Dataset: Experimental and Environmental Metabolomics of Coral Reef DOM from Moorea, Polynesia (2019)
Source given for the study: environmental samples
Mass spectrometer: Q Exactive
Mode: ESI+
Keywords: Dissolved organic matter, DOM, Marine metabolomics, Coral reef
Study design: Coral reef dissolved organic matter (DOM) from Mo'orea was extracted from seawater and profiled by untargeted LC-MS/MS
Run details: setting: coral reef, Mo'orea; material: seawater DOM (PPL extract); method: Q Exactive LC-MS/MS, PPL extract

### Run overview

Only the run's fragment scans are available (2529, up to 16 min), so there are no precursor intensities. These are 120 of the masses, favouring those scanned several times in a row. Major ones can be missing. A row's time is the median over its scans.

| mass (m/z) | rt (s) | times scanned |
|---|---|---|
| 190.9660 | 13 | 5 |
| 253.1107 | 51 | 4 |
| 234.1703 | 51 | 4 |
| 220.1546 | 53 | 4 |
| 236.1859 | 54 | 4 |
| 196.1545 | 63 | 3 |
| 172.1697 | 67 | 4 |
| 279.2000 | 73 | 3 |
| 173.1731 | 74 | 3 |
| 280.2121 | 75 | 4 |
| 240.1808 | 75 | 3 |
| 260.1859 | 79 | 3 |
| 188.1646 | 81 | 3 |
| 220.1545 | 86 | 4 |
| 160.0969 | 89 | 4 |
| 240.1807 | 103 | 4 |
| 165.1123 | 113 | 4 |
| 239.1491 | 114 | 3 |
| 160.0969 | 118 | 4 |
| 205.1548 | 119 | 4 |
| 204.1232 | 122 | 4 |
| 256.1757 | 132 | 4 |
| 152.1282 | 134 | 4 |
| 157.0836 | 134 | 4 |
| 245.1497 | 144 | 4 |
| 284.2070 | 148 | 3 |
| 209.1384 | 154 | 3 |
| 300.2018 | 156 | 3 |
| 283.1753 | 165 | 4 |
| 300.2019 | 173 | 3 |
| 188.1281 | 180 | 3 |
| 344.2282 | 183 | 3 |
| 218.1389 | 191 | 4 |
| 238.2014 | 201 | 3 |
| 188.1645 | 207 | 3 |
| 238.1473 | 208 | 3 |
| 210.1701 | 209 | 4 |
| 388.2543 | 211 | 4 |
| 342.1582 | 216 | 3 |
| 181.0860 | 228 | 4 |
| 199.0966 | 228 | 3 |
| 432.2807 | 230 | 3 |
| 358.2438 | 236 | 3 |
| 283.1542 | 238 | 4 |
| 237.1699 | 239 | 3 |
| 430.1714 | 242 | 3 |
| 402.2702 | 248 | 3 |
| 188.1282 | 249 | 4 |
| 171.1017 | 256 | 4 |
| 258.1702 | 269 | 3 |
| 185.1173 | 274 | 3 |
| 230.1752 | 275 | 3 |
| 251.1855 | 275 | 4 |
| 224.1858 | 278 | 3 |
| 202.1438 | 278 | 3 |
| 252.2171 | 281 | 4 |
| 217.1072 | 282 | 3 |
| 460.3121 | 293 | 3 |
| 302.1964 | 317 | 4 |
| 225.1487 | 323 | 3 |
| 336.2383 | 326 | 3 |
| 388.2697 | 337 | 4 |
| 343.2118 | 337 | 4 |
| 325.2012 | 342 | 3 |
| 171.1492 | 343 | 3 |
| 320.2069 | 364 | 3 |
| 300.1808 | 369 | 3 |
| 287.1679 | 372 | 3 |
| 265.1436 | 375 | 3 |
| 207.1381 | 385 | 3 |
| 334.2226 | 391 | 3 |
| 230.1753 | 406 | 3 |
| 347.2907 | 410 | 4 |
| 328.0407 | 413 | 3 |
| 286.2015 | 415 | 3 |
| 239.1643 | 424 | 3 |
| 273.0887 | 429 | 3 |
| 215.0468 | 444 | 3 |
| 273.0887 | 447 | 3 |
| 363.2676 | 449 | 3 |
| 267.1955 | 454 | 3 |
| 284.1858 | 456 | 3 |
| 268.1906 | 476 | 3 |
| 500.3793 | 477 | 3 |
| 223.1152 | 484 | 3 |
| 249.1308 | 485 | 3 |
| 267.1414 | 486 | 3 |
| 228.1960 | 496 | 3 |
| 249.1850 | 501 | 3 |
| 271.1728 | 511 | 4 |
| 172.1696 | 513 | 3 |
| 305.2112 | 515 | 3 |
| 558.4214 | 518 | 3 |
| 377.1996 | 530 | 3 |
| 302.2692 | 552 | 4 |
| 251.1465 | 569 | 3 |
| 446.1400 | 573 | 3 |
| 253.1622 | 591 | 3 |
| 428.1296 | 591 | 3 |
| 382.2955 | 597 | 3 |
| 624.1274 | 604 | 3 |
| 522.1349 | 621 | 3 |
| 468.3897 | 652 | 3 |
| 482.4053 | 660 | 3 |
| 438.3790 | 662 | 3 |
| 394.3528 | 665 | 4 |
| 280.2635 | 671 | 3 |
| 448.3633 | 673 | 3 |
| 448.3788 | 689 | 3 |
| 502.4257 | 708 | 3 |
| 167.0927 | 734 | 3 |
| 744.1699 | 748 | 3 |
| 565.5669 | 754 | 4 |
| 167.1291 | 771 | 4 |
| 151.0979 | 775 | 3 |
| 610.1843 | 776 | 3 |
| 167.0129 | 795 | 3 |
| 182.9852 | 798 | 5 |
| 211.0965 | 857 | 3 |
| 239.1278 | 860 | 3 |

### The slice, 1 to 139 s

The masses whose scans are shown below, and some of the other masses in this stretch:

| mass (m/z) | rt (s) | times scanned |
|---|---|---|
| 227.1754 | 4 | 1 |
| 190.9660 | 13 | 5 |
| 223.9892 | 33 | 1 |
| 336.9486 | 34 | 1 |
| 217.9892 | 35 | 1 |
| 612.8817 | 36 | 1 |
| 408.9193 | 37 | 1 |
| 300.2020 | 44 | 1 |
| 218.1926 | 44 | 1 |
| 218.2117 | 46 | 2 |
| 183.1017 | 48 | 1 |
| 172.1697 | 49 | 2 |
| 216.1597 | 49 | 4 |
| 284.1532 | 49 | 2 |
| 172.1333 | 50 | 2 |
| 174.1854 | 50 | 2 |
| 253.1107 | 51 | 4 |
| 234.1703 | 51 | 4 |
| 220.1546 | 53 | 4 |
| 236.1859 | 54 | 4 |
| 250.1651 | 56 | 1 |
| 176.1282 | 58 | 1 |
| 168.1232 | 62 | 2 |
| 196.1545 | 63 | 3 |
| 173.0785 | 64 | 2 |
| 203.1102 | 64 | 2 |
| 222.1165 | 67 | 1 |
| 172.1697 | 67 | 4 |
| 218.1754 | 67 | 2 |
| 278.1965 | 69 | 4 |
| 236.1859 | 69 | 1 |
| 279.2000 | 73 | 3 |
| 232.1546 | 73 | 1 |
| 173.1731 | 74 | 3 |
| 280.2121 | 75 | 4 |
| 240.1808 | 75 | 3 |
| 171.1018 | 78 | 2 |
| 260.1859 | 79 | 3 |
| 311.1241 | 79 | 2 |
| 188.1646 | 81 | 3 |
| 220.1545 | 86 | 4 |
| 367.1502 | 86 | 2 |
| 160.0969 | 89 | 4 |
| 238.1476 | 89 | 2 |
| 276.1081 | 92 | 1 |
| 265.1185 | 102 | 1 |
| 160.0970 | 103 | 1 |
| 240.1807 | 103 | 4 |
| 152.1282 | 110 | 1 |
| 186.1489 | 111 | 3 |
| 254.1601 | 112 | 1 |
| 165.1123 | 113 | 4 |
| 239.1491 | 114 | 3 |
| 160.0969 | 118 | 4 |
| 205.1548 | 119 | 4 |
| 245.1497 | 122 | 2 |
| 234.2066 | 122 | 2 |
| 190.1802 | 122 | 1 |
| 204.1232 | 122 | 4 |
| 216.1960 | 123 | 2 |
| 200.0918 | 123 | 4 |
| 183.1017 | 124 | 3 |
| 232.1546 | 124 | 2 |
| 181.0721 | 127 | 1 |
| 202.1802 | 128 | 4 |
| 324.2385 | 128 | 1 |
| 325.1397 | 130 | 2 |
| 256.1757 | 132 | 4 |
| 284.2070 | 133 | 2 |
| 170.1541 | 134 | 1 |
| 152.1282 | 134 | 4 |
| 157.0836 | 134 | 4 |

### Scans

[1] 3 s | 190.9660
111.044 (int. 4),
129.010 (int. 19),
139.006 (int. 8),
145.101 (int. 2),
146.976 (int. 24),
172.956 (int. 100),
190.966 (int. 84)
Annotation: Fragments: 172.956 C7H3Cl2O+, 146.976 C6H5Cl2+. Ion C7H5Cl2O2+, likely [M+H]+ of C7H4Cl2O2; structure open. Confidence 1.00. Likely class: Benzene and substituted derivatives.
Structure candidates for C7H4Cl2O2 [M+H]+, most likely first: 2,4-Dichlorobenzoic acid, O=C(O)c1ccc(Cl)cc1Cl 0.30 | 2,6-dichlorobenzoic acid, O=C(O)c1c(Cl)cccc1Cl 0.10 | 2,5-dichlorobenzoic acid, O=C(O)c1cc(Cl)ccc1Cl 0.09 | 3,4-dichlorobenzoic acid, O=C(O)c1ccc(Cl)c(Cl)c1 0.05 | 2,3-dichlorobenzoic acid, O=C(O)c1cccc(Cl)c1Cl 0.05 | other 0.41

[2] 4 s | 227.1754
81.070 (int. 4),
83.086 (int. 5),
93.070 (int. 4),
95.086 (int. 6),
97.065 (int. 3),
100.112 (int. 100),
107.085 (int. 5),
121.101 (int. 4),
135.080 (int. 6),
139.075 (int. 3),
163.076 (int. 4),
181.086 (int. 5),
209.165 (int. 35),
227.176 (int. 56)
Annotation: Assigned ions: 209.165 C12H21N2O+, 135.080 C9H11O+, 107.085 C8H11+, 100.112 C6H14N+, 95.086 C7H11+, 83.086 C6H11+. Ion formula C12H23N2O2+; adduct and structure open. Confidence 1.00.

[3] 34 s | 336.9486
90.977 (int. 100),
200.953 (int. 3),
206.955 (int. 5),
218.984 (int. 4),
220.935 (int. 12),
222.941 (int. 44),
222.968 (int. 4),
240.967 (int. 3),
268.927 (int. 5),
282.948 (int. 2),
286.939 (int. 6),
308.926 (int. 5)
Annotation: Likely inorganic or metal-containing ion. Confidence 0.80.

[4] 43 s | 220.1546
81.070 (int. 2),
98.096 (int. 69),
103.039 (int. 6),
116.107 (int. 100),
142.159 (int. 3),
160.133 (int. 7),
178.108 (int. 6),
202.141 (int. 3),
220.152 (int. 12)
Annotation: Assigned product ions: 178.108 C7H16NO4+, 160.133 C8H18NO2+, 116.107 C6H14NO+, 103.039 C4H7O3+, 98.096 C6H12N+. Ion formula C10H22NO4+; adduct and structure open. Confidence 1.00.

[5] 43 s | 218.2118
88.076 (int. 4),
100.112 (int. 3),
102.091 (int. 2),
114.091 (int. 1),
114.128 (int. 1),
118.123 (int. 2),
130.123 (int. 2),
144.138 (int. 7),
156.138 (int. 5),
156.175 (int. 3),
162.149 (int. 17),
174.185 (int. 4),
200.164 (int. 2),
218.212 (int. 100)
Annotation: Fragment formulas: 174.185 C10H24NO+, 162.149 C8H20NO2+, 156.175 C10H22N+, 156.138 C9H18NO+, 144.138 C8H18NO+, 88.076 C4H10NO+. Ion formula C12H28NO2+; adduct and structure open. Confidence 0.96.

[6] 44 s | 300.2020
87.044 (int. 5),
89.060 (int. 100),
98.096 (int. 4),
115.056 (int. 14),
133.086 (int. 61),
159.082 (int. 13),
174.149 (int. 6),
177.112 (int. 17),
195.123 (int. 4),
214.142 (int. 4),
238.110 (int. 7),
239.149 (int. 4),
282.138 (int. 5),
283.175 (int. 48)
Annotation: Fragments: 283.175 C12H27O7+, 174.149 C9H20NO2+, 133.086 C6H13O3+, 89.060 C4H9O2+. Hexaethylene glycol, OCCOCCOCCOCCOCCOCCO; C12H26O7, [M+NH4]+. No standard was run. Confidence 0.91. Likely class: Organooxygen compounds.
Structure candidates for C12H26O7 [M+NH4]+, most likely first: Hexaethylene glycol, OCCOCCOCCOCCOCCOCCO 0.91 | other 0.09

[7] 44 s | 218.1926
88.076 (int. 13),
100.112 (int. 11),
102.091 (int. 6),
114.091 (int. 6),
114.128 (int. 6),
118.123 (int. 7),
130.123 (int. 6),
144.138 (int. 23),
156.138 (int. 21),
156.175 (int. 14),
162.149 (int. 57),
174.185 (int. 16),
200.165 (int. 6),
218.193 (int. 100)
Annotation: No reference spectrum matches. No formula scored well. Fragments with one fitting formula: 156.175 C10H22N+, 114.128 C7H16N+, 100.112 C6H14N+.

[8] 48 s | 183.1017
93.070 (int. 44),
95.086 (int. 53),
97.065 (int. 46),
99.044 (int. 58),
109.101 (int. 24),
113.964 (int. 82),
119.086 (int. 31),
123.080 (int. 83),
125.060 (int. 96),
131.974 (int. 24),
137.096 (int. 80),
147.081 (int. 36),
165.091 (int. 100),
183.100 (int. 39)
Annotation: Peaks explained: 165.091 C10H13O2+, 125.060 C7H9O2+. Ion formula C10H15O3+; adduct and structure open. Confidence 1.00.

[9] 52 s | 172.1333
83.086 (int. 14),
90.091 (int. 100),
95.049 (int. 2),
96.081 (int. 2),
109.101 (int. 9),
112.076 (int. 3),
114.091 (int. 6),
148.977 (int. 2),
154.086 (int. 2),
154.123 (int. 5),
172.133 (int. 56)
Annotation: Peaks explained: 90.091 C4H12NO+, 83.086 C6H11+. Ion formula C9H18NO2+; adduct and structure open. Confidence 1.00.

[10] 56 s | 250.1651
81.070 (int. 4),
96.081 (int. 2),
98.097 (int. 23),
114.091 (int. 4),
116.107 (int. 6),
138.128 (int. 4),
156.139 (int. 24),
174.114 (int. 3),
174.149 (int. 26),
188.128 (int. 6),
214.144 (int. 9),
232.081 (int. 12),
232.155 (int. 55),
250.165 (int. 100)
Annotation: Assigned product ions: 232.155 C11H22NO4+, 174.149 C9H20NO2+, 156.139 C9H18NO+. Ion C11H24NO5+, likely [M+H]+ of C11H23NO5; structure open. Confidence 0.88.

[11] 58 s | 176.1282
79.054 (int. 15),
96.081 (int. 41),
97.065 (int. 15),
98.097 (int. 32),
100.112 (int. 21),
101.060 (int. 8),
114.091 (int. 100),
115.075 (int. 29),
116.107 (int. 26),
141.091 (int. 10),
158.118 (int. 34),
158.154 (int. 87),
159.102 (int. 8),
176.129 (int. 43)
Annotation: Assigned product ions: 158.118 C8H16NO2+, 114.091 C6H12NO+, 96.081 C6H10N+. Ion C8H18NO3+, likely [M+H]+ of C8H17NO3; structure open. Confidence 0.99.
Structure candidates for C8H17NO3 [M+H]+, most likely first: 2-hydroxyethyl 6-aminohexanoate, NCCCCCC(=O)OCCO 0.35 | other 0.65

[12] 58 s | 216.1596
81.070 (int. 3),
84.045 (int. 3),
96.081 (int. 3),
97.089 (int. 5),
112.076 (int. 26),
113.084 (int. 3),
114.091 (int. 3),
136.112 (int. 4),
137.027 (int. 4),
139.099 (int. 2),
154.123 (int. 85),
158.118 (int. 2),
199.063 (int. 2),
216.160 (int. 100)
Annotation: Fragments: 154.123 C9H16NO+, 136.112 C9H14N+, 112.076 C6H10NO+. Ion formula C11H22NO3+; adduct and structure open. Confidence 1.00.

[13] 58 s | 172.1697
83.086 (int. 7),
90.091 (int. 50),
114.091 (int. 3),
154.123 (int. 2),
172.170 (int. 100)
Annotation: Ion C10H22NO+, likely [M+H]+ of C10H21NO; structure open. Confidence 0.98.

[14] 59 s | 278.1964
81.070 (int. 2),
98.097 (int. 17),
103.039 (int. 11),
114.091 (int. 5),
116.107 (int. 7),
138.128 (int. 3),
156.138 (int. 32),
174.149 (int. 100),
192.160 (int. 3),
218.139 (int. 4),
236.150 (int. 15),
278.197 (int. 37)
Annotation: Peaks explained: 174.149 C9H20NO2+, 156.138 C9H18NO+, 98.097 C6H12N+. Ion formula C13H28NO5+; adduct and structure open. Confidence 0.97. Likely class: Carboxylic acids and derivatives.

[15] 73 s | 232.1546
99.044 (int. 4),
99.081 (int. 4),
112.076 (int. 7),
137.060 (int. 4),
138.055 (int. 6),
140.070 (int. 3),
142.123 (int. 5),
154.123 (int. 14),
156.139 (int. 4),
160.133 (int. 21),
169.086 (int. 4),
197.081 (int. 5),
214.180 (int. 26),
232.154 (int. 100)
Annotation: Ion formula C11H22NO4+; adduct and structure open. Confidence 1.00.

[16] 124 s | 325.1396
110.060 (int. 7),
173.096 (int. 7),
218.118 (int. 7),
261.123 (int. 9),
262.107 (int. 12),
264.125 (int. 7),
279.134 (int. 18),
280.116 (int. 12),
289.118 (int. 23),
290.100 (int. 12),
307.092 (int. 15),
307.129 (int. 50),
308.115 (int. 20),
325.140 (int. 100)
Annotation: Assigned product ions: 307.129 C15H19N2O5+, 289.118 C15H17N2O4+, 279.134 C14H19N2O4+, 262.107 C14H16NO4+. Ion formula C15H21N2O6+; adduct and structure open. Confidence 0.99.

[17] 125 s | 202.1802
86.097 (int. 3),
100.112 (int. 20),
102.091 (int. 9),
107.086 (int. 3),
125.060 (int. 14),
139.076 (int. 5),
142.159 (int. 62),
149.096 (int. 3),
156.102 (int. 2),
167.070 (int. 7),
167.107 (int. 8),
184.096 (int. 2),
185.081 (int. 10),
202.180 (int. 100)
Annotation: Fragments: 142.159 C9H20N+, 100.112 C6H14N+. Ion C11H24NO2+, likely [M+H]+ of C11H23NO2; structure open. Confidence 0.98.

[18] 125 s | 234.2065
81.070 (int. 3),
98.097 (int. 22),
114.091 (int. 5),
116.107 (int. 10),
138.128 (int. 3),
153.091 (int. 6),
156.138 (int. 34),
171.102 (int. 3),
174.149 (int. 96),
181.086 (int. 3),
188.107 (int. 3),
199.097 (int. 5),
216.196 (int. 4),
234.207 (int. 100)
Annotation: Peaks explained: 174.149 C9H20NO2+, 156.138 C9H18NO+. Ion formula C12H28NO3+; adduct and structure open. Confidence 1.00. Likely class: Organooxygen compounds.

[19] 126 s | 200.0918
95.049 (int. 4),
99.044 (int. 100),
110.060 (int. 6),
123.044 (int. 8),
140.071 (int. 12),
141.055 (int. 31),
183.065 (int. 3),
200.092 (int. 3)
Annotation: Assigned product ions: 141.055 C7H9O3+, 140.071 C7H10NO2+, 99.044 C5H7O2+. Ion formula C9H14NO4+; adduct and structure open. Confidence 1.00.

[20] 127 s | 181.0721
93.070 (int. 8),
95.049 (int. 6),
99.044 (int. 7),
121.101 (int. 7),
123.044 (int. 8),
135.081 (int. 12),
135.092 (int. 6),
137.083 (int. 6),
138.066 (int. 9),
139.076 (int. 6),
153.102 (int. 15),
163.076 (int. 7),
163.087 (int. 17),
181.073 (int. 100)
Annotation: Ion formula C7H9N4O2+; adduct and structure open. A better scan would help confirm this.

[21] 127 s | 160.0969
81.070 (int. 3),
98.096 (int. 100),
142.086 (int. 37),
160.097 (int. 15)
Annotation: Peaks explained: 142.086 C7H12NO2+, 98.096 C6H12N+. Ion formula C7H14NO3+; adduct and structure open. Confidence 1.00.

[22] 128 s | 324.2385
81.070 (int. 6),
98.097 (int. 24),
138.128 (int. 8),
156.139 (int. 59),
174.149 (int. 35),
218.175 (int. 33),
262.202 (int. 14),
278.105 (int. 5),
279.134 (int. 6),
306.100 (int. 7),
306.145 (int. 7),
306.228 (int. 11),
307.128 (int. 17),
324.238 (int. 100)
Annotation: Fragments: 218.175 C11H24NO3+, 174.149 C9H20NO2+, 156.139 C9H18NO+. Ion C15H34NO6+, likely [M+H]+ of C15H33NO6; structure open. Confidence 0.88.

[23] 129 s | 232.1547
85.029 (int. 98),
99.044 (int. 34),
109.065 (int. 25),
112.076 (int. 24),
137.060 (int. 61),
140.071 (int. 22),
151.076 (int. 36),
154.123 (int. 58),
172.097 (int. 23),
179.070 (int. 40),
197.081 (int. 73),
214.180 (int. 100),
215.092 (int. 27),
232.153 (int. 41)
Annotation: Fragment formulas: 154.123 C9H16NO+, 151.076 C9H11O2+, 137.060 C8H9O2+, 85.029 C4H5O2+. [M+H]+ of CAR 4:0, C11H21NO4 (rule-based lipid annotation). Branching and the place of the chain on the backbone are not determined.

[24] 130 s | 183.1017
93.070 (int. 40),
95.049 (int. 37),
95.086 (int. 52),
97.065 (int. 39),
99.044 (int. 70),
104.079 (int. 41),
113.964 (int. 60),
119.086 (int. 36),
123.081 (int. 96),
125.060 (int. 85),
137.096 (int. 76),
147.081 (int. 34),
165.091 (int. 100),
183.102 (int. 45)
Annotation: Assigned product ions: 165.091 C10H13O2+, 137.096 C9H13O+, 125.060 C7H9O2+, 123.081 C8H11O+, 99.044 C5H7O2+, 95.086 C7H11+. Ion formula C10H15O3+; adduct and structure open. Confidence 1.00.

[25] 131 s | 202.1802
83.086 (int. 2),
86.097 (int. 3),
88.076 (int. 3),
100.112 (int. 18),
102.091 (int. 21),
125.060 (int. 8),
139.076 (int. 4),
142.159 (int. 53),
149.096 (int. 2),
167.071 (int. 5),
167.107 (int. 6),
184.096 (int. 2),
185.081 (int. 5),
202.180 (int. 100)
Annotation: Peaks explained: 142.159 C9H20N+, 102.091 C5H12NO+. Ion C11H24NO2+, likely [M+H]+ of C11H23NO2; structure open. Confidence 0.97.

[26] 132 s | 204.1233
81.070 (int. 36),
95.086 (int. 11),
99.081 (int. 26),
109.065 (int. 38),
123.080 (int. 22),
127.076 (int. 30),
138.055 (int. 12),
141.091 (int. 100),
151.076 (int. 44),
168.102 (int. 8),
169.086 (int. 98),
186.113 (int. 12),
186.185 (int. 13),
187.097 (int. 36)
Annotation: Fragment formulas: 187.097 C9H15O4+, 169.086 C9H13O3+, 151.076 C9H11O2+, 141.091 C8H13O2+, 109.065 C7H9O+, 81.070 C6H9+. Ion formula C9H18NO4+; adduct and structure open. Confidence 1.00.

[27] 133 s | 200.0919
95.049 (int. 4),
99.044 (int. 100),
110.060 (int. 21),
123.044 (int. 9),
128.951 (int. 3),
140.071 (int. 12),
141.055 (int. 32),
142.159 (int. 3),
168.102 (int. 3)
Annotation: Peaks explained: 141.055 C7H9O3+, 110.060 C6H8NO+, 99.044 C5H7O2+. Ion formula C9H14NO4+; adduct and structure open. Confidence 1.00.

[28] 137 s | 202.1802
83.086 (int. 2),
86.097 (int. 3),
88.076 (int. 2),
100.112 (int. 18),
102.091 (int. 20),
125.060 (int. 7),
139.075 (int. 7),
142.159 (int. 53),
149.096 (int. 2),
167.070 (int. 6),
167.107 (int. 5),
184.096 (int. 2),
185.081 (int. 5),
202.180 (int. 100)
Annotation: Peaks explained: 142.159 C9H20N+, 102.091 C5H12NO+, 100.112 C6H14N+, 88.076 C4H10NO+, 86.097 C5H12N+. Ion C11H24NO2+, likely [M+H]+ of C11H23NO2; structure open. Confidence 0.93.

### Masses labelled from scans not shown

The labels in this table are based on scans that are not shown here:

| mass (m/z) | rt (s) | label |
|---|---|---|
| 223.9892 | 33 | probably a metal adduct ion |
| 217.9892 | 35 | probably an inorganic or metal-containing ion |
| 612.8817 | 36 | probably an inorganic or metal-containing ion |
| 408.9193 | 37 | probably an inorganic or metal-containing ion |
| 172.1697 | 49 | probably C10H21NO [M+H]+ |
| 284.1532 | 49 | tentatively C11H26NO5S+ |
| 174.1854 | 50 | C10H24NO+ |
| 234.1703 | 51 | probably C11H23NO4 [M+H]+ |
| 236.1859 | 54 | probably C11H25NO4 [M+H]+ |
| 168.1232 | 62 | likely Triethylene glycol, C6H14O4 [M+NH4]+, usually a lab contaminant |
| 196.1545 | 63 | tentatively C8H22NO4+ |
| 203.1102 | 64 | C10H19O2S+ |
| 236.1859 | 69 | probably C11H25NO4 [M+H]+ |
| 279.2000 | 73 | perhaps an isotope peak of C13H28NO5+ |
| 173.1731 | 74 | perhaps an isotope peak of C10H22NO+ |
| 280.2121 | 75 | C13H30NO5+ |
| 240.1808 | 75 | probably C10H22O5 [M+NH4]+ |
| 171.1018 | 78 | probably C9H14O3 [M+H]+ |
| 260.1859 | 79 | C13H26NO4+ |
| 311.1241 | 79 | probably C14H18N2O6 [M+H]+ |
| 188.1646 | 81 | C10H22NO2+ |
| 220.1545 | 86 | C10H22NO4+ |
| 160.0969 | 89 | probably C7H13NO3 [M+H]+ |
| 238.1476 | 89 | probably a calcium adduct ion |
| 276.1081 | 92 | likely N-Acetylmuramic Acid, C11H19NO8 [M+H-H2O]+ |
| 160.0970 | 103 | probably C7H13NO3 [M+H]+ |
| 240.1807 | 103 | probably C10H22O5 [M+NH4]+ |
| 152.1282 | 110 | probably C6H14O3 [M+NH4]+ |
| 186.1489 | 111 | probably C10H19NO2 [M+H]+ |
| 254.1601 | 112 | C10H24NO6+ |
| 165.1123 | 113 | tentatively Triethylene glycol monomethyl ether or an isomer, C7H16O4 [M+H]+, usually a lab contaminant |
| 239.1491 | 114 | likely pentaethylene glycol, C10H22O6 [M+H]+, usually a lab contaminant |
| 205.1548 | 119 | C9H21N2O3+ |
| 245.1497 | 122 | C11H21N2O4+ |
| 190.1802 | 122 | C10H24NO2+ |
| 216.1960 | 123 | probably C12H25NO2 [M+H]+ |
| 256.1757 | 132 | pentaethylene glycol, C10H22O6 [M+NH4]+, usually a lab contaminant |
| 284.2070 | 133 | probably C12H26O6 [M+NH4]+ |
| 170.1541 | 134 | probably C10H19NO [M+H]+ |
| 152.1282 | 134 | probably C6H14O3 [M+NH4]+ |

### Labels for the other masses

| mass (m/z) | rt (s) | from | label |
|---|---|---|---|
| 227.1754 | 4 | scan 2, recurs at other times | C12H23N2O2+ (perhaps background, or a peak's tail) |
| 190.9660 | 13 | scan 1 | probably C7H4Cl2O2 [M+H]+ |
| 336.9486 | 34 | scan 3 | probably an inorganic or metal-containing ion |
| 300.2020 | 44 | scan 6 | Hexaethylene glycol, C12H26O7 [M+NH4]+, usually a lab contaminant |
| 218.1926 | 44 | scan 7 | no label |
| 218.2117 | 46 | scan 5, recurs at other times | C12H28NO2+ (perhaps background, or a peak's tail) |
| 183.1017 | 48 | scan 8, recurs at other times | C10H15O3+ (perhaps background, or a peak's tail) |
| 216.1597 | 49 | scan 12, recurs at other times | C11H22NO3+ (perhaps background, or a peak's tail) |
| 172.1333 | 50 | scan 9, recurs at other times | C9H18NO2+ (perhaps background, or a peak's tail) |
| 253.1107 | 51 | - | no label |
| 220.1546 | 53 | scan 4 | C10H22NO4+ |
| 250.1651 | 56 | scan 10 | probably C11H23NO5 [M+H]+ |
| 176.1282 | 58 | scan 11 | probably C8H17NO3 [M+H]+ |
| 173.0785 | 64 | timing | probably [M+Na]+ of the molecule that gives 168.1232 (likely Triethylene glycol), usually a lab contaminant |
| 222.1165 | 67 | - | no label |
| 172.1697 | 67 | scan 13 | probably C10H21NO [M+H]+ |
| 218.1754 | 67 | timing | probably [M+H-H2O]+ of the molecule that gives 236.1859 (C11H25NO4) |
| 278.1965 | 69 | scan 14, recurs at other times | C13H28NO5+ (perhaps background, or a peak's tail) |
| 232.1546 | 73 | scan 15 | C11H22NO4+ |
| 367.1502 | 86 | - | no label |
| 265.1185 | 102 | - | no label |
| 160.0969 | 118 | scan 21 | C7H14NO3+ |
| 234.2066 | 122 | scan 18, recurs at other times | C12H28NO3+ (perhaps background, or a peak's tail) |
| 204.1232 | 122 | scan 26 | C9H18NO4+ |
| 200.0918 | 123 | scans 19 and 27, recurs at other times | C9H14NO4+ (perhaps background, or a peak's tail) |
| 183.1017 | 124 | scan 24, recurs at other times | C10H15O3+ (perhaps background, or a peak's tail) |
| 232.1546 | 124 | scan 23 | CAR 4:0, C11H21NO4 [M+H]+ |
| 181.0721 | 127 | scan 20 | probably C7H9N4O2+ |
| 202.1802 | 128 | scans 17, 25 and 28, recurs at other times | probably C11H23NO2 [M+H]+ (perhaps background, or a peak's tail) |
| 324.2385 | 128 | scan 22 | probably C15H33NO6 [M+H]+ |
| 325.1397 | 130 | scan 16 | C15H21N2O6+ |
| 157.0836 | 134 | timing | probably [M+Na]+ of the molecule that gives 152.1282 (C6H14O3) |

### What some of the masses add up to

- At 62 s, 2 masses probably come from one molecule, likely Triethylene glycol (C6H14O4), usually a lab contaminant: 168.1232 [M+NH4]+ and 173.0785 [M+Na]+.
- At 69 s, 2 masses probably come from one molecule, C11H25NO4: 236.1859 [M+H]+ and 218.1754 [M+H-H2O]+.
- At 134 s, 2 masses probably come from one molecule, C6H14O3: 152.1282 [M+NH4]+ and 157.0836 [M+Na]+.